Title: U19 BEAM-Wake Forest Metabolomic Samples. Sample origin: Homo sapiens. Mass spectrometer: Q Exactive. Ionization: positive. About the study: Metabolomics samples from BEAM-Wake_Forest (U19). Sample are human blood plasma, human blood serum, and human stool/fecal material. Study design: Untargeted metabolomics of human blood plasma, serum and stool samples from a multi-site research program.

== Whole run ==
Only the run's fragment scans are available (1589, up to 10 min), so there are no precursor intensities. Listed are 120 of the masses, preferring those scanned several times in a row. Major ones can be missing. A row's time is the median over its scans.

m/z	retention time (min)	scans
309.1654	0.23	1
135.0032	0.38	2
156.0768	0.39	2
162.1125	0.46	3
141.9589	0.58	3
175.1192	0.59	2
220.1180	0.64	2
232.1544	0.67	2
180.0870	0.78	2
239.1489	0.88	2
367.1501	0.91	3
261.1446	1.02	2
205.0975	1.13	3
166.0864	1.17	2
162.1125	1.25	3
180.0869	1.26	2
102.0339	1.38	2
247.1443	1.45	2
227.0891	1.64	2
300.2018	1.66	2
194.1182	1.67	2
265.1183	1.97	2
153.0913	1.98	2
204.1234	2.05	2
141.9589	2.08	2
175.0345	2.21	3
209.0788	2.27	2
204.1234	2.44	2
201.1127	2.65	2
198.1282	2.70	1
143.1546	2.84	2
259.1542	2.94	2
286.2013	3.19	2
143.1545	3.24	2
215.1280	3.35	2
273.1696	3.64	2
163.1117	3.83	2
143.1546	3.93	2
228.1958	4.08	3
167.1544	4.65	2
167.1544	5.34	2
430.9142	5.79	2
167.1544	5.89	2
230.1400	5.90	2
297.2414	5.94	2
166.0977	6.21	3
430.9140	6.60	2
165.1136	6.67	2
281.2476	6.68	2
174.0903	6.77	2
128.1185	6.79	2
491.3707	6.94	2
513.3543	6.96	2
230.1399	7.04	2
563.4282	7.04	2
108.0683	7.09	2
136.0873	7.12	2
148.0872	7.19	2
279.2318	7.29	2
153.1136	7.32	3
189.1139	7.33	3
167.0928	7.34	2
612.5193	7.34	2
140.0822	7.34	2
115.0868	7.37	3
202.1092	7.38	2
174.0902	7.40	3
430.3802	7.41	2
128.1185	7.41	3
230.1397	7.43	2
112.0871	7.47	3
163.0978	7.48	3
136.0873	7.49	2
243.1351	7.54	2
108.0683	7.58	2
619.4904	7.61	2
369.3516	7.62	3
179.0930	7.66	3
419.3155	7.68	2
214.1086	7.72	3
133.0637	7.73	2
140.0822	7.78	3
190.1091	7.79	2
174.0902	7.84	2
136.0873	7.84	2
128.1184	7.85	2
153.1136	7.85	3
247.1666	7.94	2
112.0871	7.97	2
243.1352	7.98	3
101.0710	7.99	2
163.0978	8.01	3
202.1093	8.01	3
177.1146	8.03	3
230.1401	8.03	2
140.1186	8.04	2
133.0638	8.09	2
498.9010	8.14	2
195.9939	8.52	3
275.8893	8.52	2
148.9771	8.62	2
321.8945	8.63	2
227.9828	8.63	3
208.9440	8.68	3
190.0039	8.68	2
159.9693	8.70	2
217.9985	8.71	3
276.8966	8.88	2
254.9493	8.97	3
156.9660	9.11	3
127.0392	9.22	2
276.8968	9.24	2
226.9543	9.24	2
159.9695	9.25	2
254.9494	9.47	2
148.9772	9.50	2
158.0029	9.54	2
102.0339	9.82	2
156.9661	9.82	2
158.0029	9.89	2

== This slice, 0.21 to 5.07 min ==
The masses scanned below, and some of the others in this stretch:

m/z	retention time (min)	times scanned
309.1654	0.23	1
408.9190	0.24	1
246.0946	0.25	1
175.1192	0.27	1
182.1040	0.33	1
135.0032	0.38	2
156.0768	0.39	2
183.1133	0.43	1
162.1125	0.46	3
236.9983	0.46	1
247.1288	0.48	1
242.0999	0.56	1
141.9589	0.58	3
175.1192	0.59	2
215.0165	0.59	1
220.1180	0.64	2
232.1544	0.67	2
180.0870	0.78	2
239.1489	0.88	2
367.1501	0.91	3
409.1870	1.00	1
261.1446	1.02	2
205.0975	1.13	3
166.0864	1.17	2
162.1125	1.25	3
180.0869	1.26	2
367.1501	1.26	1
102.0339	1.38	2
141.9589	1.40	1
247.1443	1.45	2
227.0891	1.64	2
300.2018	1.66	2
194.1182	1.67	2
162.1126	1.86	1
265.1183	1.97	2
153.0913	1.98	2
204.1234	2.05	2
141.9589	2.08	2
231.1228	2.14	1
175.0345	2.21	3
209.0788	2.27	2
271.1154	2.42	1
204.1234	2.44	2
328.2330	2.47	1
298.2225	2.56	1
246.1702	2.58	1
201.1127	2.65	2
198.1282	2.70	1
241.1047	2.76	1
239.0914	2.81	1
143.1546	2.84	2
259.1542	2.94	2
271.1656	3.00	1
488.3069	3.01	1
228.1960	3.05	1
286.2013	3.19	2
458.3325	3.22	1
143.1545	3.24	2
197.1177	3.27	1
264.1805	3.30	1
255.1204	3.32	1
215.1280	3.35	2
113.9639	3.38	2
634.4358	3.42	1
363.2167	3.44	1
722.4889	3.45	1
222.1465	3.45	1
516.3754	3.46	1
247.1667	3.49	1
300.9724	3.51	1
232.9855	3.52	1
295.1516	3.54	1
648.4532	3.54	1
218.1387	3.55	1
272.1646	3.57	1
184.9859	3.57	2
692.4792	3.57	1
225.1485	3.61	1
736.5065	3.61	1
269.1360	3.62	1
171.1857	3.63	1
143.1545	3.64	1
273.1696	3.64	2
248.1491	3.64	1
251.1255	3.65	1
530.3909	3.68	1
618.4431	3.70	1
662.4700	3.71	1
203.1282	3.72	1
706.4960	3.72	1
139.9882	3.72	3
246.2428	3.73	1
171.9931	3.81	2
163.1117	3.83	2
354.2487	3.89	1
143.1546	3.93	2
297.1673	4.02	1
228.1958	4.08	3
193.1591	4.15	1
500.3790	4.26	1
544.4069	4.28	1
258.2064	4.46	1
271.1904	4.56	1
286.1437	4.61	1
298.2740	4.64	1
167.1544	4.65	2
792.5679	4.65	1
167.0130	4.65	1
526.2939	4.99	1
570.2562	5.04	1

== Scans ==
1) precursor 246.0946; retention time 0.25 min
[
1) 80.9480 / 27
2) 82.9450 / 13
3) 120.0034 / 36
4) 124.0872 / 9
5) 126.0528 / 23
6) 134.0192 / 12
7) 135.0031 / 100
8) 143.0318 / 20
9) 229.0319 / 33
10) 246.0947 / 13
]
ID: Ion formula C8H17NNaO6+; adduct and structure open. Another ion of the same compound would help confirm this. Much of the strong signal is not assigned to this ion.

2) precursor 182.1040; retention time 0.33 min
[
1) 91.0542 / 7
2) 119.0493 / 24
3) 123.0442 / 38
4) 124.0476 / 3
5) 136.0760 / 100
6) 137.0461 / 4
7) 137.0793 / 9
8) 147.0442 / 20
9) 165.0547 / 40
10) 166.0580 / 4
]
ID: Low-mass fragments fit 136.0760 C8H10NO+, 123.0442 C7H7O2+. Commonly read as 136.0760 (tyrosine immonium), though other structures fit. No confident formula. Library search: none.

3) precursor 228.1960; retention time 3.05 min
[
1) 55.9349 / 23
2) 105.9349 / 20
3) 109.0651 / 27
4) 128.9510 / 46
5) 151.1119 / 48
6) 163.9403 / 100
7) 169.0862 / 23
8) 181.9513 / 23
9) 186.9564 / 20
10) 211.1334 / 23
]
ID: Ion formula probably C13H26NO2+. Much of the strong signal is not assigned to this ion.

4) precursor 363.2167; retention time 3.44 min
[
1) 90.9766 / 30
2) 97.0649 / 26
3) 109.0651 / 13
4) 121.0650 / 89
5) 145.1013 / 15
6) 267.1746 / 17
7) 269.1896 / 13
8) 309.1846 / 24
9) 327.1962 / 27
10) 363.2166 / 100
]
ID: Tentatively Hydrocortisone, CC12CCC(=O)C=C1CCC1C2C(O)CC2(C)C1CCC2(O)C(=O)CO (C21H30O5, [M+H]+). Likely class: Steroids and steroid derivatives.
Fragment ions: 97.0649 C6H9O+; 109.0651 C7H9O+; 121.0650 C8H9O+; 145.1013 C11H13+; 267.1746 C19H23O+; 269.1896 C19H25O+; 309.1846 C21H25O2+; 327.1962 C21H27O3+; 363.2166 C21H31O5+ precursor
Ranked candidates for C21H30O5 [M+H]+: Hydrocortisone, CC12CCC(=O)C=C1CCC1C2C(O)CC2(C)C1CCC2(O)C(=O)CO, p=0.60; CC12CCC(=O)C=C1CCC1(O)C2CCC2(C)C1CCC2(O)C(=O)CO, p=0.05; 18-hydroxycorticosterone, CC12CCC(=O)C=C1CCC1C2C(O)CC2(CO)C(C(=O)CO)CCC12, p=0.05; CC12CCC(=O)C=C1CCC1C2C(O)CC2(C)C1CCC21OC1(O)CO, p=0.03; CC12CCC(=O)C=C1CCC1C3CCC(O)(C(=O)CO)C3(C)CCC12O, p=0.03; something else, p=0.24

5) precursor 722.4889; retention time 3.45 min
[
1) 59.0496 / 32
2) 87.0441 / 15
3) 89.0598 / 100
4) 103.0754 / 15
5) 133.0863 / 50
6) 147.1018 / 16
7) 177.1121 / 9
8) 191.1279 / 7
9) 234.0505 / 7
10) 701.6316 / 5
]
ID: Low-mass fragments fit 147.1018 C7H15O3+, 133.0863 C6H13O3+, 103.0754 C5H11O2+, 89.0598 C4H9O2+, 87.0441 C4H7O2+, 59.0496 C3H7O+. Commonly read as 133.0863 (polyethylene glycol unit), 89.0598 (polyethylene glycol unit), though other structures fit. No confident formula. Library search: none.

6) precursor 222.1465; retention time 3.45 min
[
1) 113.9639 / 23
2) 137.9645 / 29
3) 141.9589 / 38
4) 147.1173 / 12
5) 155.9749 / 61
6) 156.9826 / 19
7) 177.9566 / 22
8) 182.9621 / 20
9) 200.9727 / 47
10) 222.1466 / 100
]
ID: Likely inorganic or metal-containing ion. This scan alone may not settle the call.

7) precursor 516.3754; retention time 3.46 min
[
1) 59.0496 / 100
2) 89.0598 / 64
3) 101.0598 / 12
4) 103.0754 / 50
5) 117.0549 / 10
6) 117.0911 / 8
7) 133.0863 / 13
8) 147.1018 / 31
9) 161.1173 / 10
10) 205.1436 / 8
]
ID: C24H54NO10+; most likely C24H50O10 as [M+NH4]+. No structure assigned. This scan alone may not settle the call.
Fragment ions: 59.0496 C3H7O+; 89.0598 C4H9O2+; 101.0598 C5H9O2+; 103.0754 C5H11O2+; 117.0549 C5H9O3+; 117.0911 C6H13O2+; 133.0863 C6H13O3+; 147.1018 C7H15O3+; 161.1173 C8H17O3+; 205.1436 C10H21O4+

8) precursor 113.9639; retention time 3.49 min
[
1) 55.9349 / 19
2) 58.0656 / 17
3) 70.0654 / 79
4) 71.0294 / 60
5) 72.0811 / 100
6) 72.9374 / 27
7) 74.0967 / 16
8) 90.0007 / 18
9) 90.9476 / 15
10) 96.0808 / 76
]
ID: Probably not a sample metabolite as such: iron adduct ion, FeC2H4NO+. This scan alone may not settle the call.

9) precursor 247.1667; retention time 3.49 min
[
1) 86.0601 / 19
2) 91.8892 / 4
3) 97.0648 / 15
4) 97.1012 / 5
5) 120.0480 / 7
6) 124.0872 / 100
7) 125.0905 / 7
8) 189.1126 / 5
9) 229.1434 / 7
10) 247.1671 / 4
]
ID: Ion formula probably C12H19N6+. The call may need more than this one scan.
Fragment ions: 97.1012 C7H13+; 124.0872 C6H10N3+; 247.1671 C12H19N6+ precursor

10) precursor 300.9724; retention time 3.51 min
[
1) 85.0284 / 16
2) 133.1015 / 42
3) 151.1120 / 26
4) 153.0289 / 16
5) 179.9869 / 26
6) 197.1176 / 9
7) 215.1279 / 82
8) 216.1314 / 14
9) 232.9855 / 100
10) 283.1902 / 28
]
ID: Likely inorganic or metal-containing ion. This scan alone may not settle the call.

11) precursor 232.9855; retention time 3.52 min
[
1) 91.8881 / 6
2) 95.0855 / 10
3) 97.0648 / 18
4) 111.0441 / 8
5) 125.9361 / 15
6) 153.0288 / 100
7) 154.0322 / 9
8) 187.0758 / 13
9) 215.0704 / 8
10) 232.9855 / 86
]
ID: Losses from the precursor: SO3 to 153.0288. No confident formula. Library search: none.

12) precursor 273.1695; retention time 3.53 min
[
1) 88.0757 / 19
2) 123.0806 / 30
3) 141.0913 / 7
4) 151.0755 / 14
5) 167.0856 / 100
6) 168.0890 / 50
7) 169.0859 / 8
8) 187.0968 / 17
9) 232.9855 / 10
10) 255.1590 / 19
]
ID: Ion formula C14H25O5+; adduct and structure open. This scan alone may not settle the call. Much of the strong signal is not assigned to this ion.

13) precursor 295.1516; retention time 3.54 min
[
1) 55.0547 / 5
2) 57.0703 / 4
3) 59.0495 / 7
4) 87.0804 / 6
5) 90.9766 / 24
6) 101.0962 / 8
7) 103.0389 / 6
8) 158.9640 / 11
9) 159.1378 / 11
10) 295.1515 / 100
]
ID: Ion formula C14H24NaO5+; adduct and structure open. Another ion of the same compound would help confirm this.
Fragment ions: 55.0547 C4H7+; 57.0703 C4H9+; 59.0495 C3H7O+; 87.0804 C5H11O+; 101.0962 C6H13O+; 103.0389 C4H7O3+; 159.1378 C9H19O2+; 295.1515 C14H24NaO5+ precursor

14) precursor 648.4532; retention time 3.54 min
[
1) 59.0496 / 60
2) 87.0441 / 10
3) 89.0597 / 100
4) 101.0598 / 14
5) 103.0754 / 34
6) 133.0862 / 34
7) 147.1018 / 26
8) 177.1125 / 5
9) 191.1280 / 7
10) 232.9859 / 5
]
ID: C30H66NO13+; most likely C30H62O13 as [M+NH4]+. No structure assigned. Likely class: Organooxygen compounds.
Fragment ions: 59.0496 C3H7O+; 87.0441 C4H7O2+; 89.0597 C4H9O2+; 101.0598 C5H9O2+; 103.0754 C5H11O2+; 133.0862 C6H13O3+; 147.1018 C7H15O3+; 177.1125 C8H17O4+; 191.1280 C9H19O4+

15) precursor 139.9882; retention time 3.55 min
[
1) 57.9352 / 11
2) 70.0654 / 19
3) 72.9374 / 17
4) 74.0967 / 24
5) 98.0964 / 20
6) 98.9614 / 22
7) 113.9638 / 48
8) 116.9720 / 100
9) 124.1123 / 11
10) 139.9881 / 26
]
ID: Likely inorganic or metal-containing ion.

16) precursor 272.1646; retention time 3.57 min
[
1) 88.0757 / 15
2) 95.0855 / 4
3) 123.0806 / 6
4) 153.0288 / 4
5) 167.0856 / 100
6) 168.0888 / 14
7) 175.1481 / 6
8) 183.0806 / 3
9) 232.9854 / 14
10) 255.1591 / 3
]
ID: [M+H]+ of C17H21NO2, probably Diphenhydramine-N-oxide, C[N+](C)([O-])CCOC(c1ccccc1)c1ccccc1. Likely class: Benzene and substituted derivatives.
Fragment ions: 88.0757 C4H10NO+ from *CC[N+](C)(C)[O-]; 95.0855 C7H11+; 123.0806 C8H11O+; 167.0856 C13H11+ from *C(c1ccccc1)c1ccccc1; 175.1481 C13H19+
Ranked candidates for C17H21NO2 [M+H]+: Diphenhydramine-N-oxide, C[N+](C)([O-])CCOC(c1ccccc1)c1ccccc1, p=0.89; something else, p=0.11

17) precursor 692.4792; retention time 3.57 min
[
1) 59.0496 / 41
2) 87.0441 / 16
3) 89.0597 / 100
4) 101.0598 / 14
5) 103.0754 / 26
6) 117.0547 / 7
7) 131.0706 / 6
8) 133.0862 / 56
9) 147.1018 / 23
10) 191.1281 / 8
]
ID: Ion formula probably C32H70NO14+. Likely class: Organooxygen compounds.
Fragment ions: 59.0496 C3H7O+; 87.0441 C4H7O2+; 89.0597 C4H9O2+; 101.0598 C5H9O2+; 103.0754 C5H11O2+; 117.0547 C5H9O3+; 131.0706 C6H11O3+; 133.0862 C6H13O3+; 147.1018 C7H15O3+; 191.1281 C9H19O4+
Ranked candidates for C32H66O14 [M+NH4]+: CC(CO)OCC(C)OCC(C)OCC(C)OCC(C)OCC(C)OCCOCCOCCOCCOCCOCCOCCO (in silico), p=0.10; something else, p=0.90

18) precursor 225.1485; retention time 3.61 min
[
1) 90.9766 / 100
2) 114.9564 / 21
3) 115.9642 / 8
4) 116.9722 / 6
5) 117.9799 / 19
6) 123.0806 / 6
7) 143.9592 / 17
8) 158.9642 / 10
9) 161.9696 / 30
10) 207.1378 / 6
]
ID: Ion formula C13H21O3+; adduct and structure open. This scan alone may not settle the call. Much of the strong signal is not assigned to this ion.

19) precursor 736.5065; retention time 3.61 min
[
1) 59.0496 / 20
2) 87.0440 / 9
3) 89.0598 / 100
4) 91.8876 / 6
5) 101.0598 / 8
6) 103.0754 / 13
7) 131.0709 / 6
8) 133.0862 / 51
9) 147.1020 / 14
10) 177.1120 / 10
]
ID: Low-mass fragments fit 147.1020 C7H15O3+, 133.0862 C6H13O3+, 131.0709 C6H11O3+, 103.0754 C5H11O2+, 101.0598 C5H9O2+, 89.0598 C4H9O2+, 87.0440 C4H7O2+, 59.0496 C3H7O+. Commonly read as 133.0862 (polyethylene glycol unit), 89.0598 (polyethylene glycol unit), though other structures fit. No confident formula. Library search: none.

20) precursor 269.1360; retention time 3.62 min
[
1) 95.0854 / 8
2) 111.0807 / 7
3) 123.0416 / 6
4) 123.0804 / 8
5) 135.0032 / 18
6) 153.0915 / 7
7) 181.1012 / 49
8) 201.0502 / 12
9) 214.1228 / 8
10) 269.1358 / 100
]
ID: Ion formula C12H22NaO5+; adduct and structure open. Another ion of the same compound would help confirm this.

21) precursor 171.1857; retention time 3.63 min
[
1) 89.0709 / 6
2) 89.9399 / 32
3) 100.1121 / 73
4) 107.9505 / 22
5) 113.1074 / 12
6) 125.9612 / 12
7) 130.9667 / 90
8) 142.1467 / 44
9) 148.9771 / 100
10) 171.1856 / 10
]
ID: Ion formula C10H23N2+; adduct and structure open. This scan alone may not settle the call. Much of the strong signal is not assigned to this ion.

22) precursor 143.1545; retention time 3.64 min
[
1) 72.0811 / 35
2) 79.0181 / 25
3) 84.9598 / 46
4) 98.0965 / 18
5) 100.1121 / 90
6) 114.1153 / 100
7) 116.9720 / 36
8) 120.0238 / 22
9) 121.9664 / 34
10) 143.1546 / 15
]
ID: C8H19N2+; most likely C8H18N2 as [M+H]+. No structure assigned.
Fragment ions: 72.0811 C4H10N+; 98.0965 C6H12N+; 100.1121 C6H14N+; 143.1546 C8H19N2+ precursor

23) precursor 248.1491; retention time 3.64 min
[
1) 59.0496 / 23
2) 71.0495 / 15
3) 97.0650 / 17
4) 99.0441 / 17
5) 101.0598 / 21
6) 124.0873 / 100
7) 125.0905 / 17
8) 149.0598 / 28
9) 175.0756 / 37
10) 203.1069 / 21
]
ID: Ion formula probably C11H22NO5+. This scan alone may not settle the call.

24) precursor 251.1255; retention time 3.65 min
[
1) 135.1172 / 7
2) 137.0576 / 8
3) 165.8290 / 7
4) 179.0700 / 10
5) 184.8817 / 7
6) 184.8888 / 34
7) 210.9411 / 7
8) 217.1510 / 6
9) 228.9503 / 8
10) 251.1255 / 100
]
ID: Ion formula probably C12H20NaO4+. This scan alone may not settle the call.

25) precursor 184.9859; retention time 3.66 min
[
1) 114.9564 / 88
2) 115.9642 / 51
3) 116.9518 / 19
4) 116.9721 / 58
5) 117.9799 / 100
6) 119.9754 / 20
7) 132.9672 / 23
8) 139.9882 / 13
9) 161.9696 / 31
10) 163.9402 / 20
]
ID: Likely inorganic or metal-containing ion.

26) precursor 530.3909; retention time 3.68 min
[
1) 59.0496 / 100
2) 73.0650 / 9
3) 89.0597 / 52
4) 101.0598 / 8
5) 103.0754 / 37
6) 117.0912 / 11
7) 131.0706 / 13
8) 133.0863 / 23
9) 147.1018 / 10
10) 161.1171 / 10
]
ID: Ion formula probably C25H56NO10+.
Fragment ions: 59.0496 C3H7O+; 73.0650 C4H9O+; 89.0597 C4H9O2+; 101.0598 C5H9O2+; 103.0754 C5H11O2+; 117.0912 C6H13O2+; 131.0706 C6H11O3+; 133.0863 C6H13O3+; 147.1018 C7H15O3+; 161.1171 C8H17O3+
Ranked candidates for C25H52O10 [M+NH4]+: CCCCCCOCCOCCOCCOCCOCCOCCOCCOCCOCCOC, p=0.44; something else, p=0.56

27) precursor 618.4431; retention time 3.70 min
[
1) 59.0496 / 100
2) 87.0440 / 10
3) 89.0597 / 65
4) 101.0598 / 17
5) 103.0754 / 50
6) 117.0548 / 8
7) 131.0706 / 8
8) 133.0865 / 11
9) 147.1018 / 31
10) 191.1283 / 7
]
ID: C29H64NO12+; most likely C29H60O12 as [M+NH4]+. No structure assigned. Likely class: Organooxygen compounds.
Fragment ions: 59.0496 C3H7O+; 87.0440 C4H7O2+; 89.0597 C4H9O2+; 101.0598 C5H9O2+; 103.0754 C5H11O2+; 117.0548 C5H9O3+; 131.0706 C6H11O3+; 133.0865 C6H13O3+; 147.1018 C7H15O3+; 191.1283 C9H19O4+
Ranked candidates for C29H60O12 [M+NH4]+: CCCCCCOCCOCCOCCOCCOCCOCCOCCOCCOCCOCCOCCOC, p=0.44; something else, p=0.56

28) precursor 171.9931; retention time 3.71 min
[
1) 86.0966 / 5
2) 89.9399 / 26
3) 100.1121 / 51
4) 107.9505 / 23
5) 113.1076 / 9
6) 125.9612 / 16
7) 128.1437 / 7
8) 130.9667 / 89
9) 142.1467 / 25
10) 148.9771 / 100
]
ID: Likely inorganic or metal-containing ion.

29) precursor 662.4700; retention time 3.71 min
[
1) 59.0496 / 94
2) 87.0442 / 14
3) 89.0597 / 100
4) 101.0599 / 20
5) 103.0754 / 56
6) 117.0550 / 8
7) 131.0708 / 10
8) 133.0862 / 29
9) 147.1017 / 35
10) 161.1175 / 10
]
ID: Ion formula probably C31H68NO13+. Likely class: Organooxygen compounds.
Fragment ions: 59.0496 C3H7O+; 87.0442 C4H7O2+; 89.0597 C4H9O2+; 101.0599 C5H9O2+; 103.0754 C5H11O2+; 117.0550 C5H9O3+; 131.0708 C6H11O3+; 133.0862 C6H13O3+; 147.1017 C7H15O3+; 161.1175 C8H17O3+
Ranked candidates for C31H64O13 [M+NH4]+: CCCCCCOCCOCCOCCOCCOCCOCCOCCOCCOCCOCCOCCOCCOC, p=0.49; something else, p=0.51

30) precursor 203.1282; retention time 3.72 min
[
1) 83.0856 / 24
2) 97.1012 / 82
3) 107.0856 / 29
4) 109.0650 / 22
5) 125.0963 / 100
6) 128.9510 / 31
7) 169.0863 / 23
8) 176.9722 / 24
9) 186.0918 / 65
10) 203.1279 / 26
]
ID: Tentatively Sebacic acid, O=C(O)CCCCCCCCC(=O)O or a related isomer (C10H18O4, [M+H]+).
Fragment ions: 83.0856 C6H11+; 97.1012 C7H13+; 107.0856 C8H11+; 109.0650 C7H9O+; 125.0963 C8H13O+; 169.0863 C9H13O3+; 203.1279 C10H19O4+ precursor

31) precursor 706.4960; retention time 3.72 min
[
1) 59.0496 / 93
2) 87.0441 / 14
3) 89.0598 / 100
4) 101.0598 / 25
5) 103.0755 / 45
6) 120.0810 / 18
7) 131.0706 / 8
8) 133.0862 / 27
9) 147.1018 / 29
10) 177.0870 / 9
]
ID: Ion formula probably C33H72NO14+.
Fragment ions: 59.0496 C3H7O+; 87.0441 C4H7O2+; 89.0598 C4H9O2+; 101.0598 C5H9O2+; 103.0755 C5H11O2+; 131.0706 C6H11O3+; 133.0862 C6H13O3+; 147.1018 C7H15O3+
Ranked candidates for C33H68O14 [M+NH4]+: CCCCCCOCCOCCOCCOCCOCCOCCOCCOCCOCCOCCOCCOCCOCCOC (in silico), p=0.12; something else, p=0.88

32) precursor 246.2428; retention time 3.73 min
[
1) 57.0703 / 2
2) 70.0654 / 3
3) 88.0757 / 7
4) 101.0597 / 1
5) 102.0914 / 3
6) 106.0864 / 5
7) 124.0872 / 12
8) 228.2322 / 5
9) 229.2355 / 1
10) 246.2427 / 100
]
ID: Ion formula C14H32NO2+; adduct and structure open. Likely class: Fatty Acyls.
Fragment ions: 57.0703 C4H9+; 101.0597 C5H9O2+; 228.2322 C14H30NO+; 246.2427 C14H32NO2+ precursor

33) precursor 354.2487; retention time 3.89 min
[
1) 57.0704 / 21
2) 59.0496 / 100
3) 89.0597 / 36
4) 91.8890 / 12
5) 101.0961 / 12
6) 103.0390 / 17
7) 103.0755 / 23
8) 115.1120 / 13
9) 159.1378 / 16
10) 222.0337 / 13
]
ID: C16H36NO7+; most likely C16H32O7 as [M+NH4]+. No structure assigned. Likely class: Carboxylic acids and derivatives.
Fragment ions: 57.0704 C4H9+; 59.0496 C3H7O+; 89.0597 C4H9O2+; 101.0961 C6H13O+; 103.0390 C4H7O3+; 103.0755 C5H11O2+; 115.1120 C7H15O+; 159.1378 C9H19O2+

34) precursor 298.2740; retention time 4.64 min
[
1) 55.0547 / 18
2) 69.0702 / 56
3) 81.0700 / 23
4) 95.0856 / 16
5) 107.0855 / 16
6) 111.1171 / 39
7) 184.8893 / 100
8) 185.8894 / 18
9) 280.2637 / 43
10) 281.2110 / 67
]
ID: Ion formula C18H36NO2+; adduct and structure open.
Fragment ions: 55.0547 C4H7+; 69.0702 C5H9+; 81.0700 C6H9+; 95.0856 C7H11+; 107.0855 C8H11+; 111.1171 C8H15+; 280.2637 C18H34NO+

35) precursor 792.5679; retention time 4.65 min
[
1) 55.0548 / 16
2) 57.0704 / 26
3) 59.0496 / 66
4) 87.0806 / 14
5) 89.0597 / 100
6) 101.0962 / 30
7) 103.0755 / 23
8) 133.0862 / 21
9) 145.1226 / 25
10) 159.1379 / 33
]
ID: Ion formula probably C38H82NO15+.
Fragment ions: 55.0548 C4H7+; 57.0704 C4H9+; 59.0496 C3H7O+; 87.0806 C5H11O+; 89.0597 C4H9O2+; 101.0962 C6H13O+; 103.0755 C5H11O2+; 133.0862 C6H13O3+; 145.1226 C8H17O2+; 159.1379 C9H19O2+

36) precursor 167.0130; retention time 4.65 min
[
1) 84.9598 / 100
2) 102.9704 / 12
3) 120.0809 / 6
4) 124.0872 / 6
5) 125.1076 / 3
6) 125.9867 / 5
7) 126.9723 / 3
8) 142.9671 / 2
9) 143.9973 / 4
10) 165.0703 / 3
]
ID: Probably not a sample metabolite as such: calcium adduct ion, CaC5H7N2O2+.

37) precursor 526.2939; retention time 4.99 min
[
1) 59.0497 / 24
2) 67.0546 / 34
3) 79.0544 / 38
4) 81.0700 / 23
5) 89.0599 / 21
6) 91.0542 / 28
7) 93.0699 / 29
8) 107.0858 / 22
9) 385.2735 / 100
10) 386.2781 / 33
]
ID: LPE 22:6, C27H44NO7P, [M+H]+; lysophosphatidylethanolamine by its class-specific fragments.
Fragment ions: 59.0497 C3H7O+; 67.0546 C5H7+; 79.0544 C6H7+; 81.0700 C6H9+; 91.0542 C7H7+; 93.0699 C7H9+; 107.0858 C8H11+; 385.2735 C25H37O3+

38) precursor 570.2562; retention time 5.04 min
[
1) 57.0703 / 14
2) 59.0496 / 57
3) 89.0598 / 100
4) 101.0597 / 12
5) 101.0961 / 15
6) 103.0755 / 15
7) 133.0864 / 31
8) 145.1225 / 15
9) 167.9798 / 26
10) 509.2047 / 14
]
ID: Elutes with scan 37, and together they fit one molecule, C27H44NO7P, as [M+H]+ there and [M+2Na-H]+ here. Going by this scan only: Ion formula probably C27H40NO12+. The call may need more than this one scan.
Fragment ions: 57.0703 C4H9+; 59.0496 C3H7O+; 89.0598 C4H9O2+; 101.0597 C5H9O2+; 101.0961 C6H13O+; 103.0755 C5H11O2+; 133.0864 C6H13O3+; 145.1225 C8H17O2+
Ranked candidates for C27H36O12 [M+NH4]+: Lyoniside, COc1cc(C2c3c(cc(OC)c(O)c3OC)CC(CO)C2COC2OCC(O)C(O)C2O)cc(OC)c1O, p=0.17; something else, p=0.83

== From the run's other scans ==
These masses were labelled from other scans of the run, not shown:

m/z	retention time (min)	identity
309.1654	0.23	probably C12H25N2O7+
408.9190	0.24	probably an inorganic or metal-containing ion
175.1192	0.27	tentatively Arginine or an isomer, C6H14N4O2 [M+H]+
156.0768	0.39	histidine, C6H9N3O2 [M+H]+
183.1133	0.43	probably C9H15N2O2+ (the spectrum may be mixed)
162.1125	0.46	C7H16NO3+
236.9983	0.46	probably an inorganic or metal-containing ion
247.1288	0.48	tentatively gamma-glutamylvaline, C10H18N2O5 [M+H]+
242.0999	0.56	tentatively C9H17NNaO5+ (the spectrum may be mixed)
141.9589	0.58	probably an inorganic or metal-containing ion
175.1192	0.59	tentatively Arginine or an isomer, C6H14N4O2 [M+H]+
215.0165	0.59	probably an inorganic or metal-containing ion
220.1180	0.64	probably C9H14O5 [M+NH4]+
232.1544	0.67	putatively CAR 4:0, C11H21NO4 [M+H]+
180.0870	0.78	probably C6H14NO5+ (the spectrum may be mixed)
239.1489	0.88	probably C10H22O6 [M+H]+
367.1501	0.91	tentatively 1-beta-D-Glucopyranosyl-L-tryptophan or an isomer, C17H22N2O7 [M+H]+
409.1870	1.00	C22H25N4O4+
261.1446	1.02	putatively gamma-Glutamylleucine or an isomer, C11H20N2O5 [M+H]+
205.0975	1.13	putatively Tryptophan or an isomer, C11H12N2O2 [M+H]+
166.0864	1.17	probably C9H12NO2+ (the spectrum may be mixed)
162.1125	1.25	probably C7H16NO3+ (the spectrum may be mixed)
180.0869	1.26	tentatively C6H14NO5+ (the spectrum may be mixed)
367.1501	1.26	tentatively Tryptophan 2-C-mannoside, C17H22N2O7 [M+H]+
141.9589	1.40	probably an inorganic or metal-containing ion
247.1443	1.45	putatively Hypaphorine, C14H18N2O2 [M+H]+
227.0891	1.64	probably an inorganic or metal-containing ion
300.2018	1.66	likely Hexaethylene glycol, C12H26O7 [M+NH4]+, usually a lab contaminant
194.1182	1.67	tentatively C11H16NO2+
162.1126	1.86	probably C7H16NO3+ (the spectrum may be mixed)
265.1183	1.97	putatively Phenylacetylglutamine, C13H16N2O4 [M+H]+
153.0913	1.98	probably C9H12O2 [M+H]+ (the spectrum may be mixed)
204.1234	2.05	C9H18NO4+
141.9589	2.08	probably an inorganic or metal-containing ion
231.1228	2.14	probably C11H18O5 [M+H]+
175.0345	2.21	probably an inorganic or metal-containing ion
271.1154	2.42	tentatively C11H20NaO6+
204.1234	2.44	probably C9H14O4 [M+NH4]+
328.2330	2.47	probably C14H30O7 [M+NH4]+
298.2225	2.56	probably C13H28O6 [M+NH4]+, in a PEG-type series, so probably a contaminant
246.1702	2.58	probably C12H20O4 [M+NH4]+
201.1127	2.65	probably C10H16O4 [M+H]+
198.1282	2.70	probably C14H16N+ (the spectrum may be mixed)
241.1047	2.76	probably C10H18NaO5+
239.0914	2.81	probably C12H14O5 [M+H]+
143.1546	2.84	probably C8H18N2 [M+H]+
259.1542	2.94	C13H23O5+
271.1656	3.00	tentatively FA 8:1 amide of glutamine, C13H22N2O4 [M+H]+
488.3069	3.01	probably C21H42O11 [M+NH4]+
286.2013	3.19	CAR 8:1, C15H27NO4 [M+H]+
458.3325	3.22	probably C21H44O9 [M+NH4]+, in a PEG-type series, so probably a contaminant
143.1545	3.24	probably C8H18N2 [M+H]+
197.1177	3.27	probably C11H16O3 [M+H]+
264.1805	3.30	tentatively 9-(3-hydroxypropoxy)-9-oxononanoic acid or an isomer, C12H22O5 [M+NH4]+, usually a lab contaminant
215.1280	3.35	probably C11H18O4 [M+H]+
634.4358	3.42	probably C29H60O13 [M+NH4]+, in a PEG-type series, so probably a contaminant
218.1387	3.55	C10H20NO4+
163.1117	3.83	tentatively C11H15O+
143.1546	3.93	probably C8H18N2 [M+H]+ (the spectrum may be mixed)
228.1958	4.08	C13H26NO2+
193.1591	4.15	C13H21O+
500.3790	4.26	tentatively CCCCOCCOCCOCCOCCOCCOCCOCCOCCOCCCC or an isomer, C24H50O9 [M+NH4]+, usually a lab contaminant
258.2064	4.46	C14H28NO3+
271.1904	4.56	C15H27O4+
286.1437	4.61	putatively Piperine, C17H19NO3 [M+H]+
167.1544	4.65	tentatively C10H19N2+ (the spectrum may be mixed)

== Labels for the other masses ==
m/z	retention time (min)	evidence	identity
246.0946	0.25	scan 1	probably C8H17NNaO6+ (the spectrum may be mixed)
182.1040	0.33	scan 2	unlabelled
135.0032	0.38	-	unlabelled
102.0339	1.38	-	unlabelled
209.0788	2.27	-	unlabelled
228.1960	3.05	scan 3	tentatively C13H26NO2+ (the spectrum may be mixed)
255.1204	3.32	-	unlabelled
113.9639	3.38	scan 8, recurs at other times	probably an iron adduct ion (perhaps background, or a peak's tail)
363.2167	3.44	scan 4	tentatively Hydrocortisone, C21H30O5 [M+H]+
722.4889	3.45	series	probably an ethoxylated polymer, in a series with steps of C2H4O
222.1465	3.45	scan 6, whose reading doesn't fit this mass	unlabelled
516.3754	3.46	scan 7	probably C24H50O10 [M+NH4]+, in a PEG-type series, so probably a contaminant
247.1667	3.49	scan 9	tentatively C12H19N6+
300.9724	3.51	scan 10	probably an inorganic or metal-containing ion
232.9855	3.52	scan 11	unlabelled
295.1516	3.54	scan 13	probably C14H24NaO5+
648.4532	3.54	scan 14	probably C30H62O13 [M+NH4]+, in a PEG-type series, so probably a contaminant
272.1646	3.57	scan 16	likely Diphenhydramine-N-oxide, C17H21NO2 [M+H]+
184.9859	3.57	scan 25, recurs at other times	probably an inorganic or metal-containing ion (perhaps background, or a peak's tail)
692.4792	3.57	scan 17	tentatively C32H70NO14+, in a PEG-type series, so probably a contaminant
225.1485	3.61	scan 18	probably C13H21O3+ (the spectrum may be mixed)
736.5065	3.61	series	probably an ethoxylated polymer, in a series with steps of C2H4O
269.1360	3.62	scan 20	probably C12H22NaO5+
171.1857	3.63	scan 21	probably C10H23N2+ (the spectrum may be mixed)
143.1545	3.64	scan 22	probably C8H18N2 [M+H]+
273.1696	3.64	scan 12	probably C14H25O5+ (the spectrum may be mixed)
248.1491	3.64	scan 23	tentatively C11H22NO5+
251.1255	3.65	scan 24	tentatively C12H20NaO4+
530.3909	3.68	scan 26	tentatively C25H56NO10+, in a PEG-type series, so probably a contaminant
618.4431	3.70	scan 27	probably C29H60O12 [M+NH4]+, in a PEG-type series, so probably a contaminant
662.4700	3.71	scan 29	tentatively C31H68NO13+, in a PEG-type series, so probably a contaminant
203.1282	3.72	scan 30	tentatively Sebacic acid or an isomer, C10H18O4 [M+H]+
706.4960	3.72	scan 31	tentatively C33H72NO14+, in a PEG-type series, so probably a contaminant
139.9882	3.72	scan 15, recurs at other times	probably an inorganic or metal-containing ion (perhaps background, or a peak's tail)
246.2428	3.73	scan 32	C14H32NO2+
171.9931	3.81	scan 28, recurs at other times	probably an inorganic or metal-containing ion (perhaps background, or a peak's tail)
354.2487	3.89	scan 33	probably C16H32O7 [M+NH4]+
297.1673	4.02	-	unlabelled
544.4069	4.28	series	probably an ethoxylated polymer, in a series with steps of C2H4O
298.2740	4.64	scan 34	C18H36NO2+
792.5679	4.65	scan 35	tentatively C38H82NO15+
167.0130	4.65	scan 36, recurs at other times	probably a calcium adduct ion (perhaps background, or a peak's tail)
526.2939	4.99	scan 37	LPE 22:6, C27H44NO7P [M+H]+
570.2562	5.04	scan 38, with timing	tentatively C27H40NO12+, though it may just be [M+2Na-H]+ of the molecule that gives 526.2939 (LPE 22:6)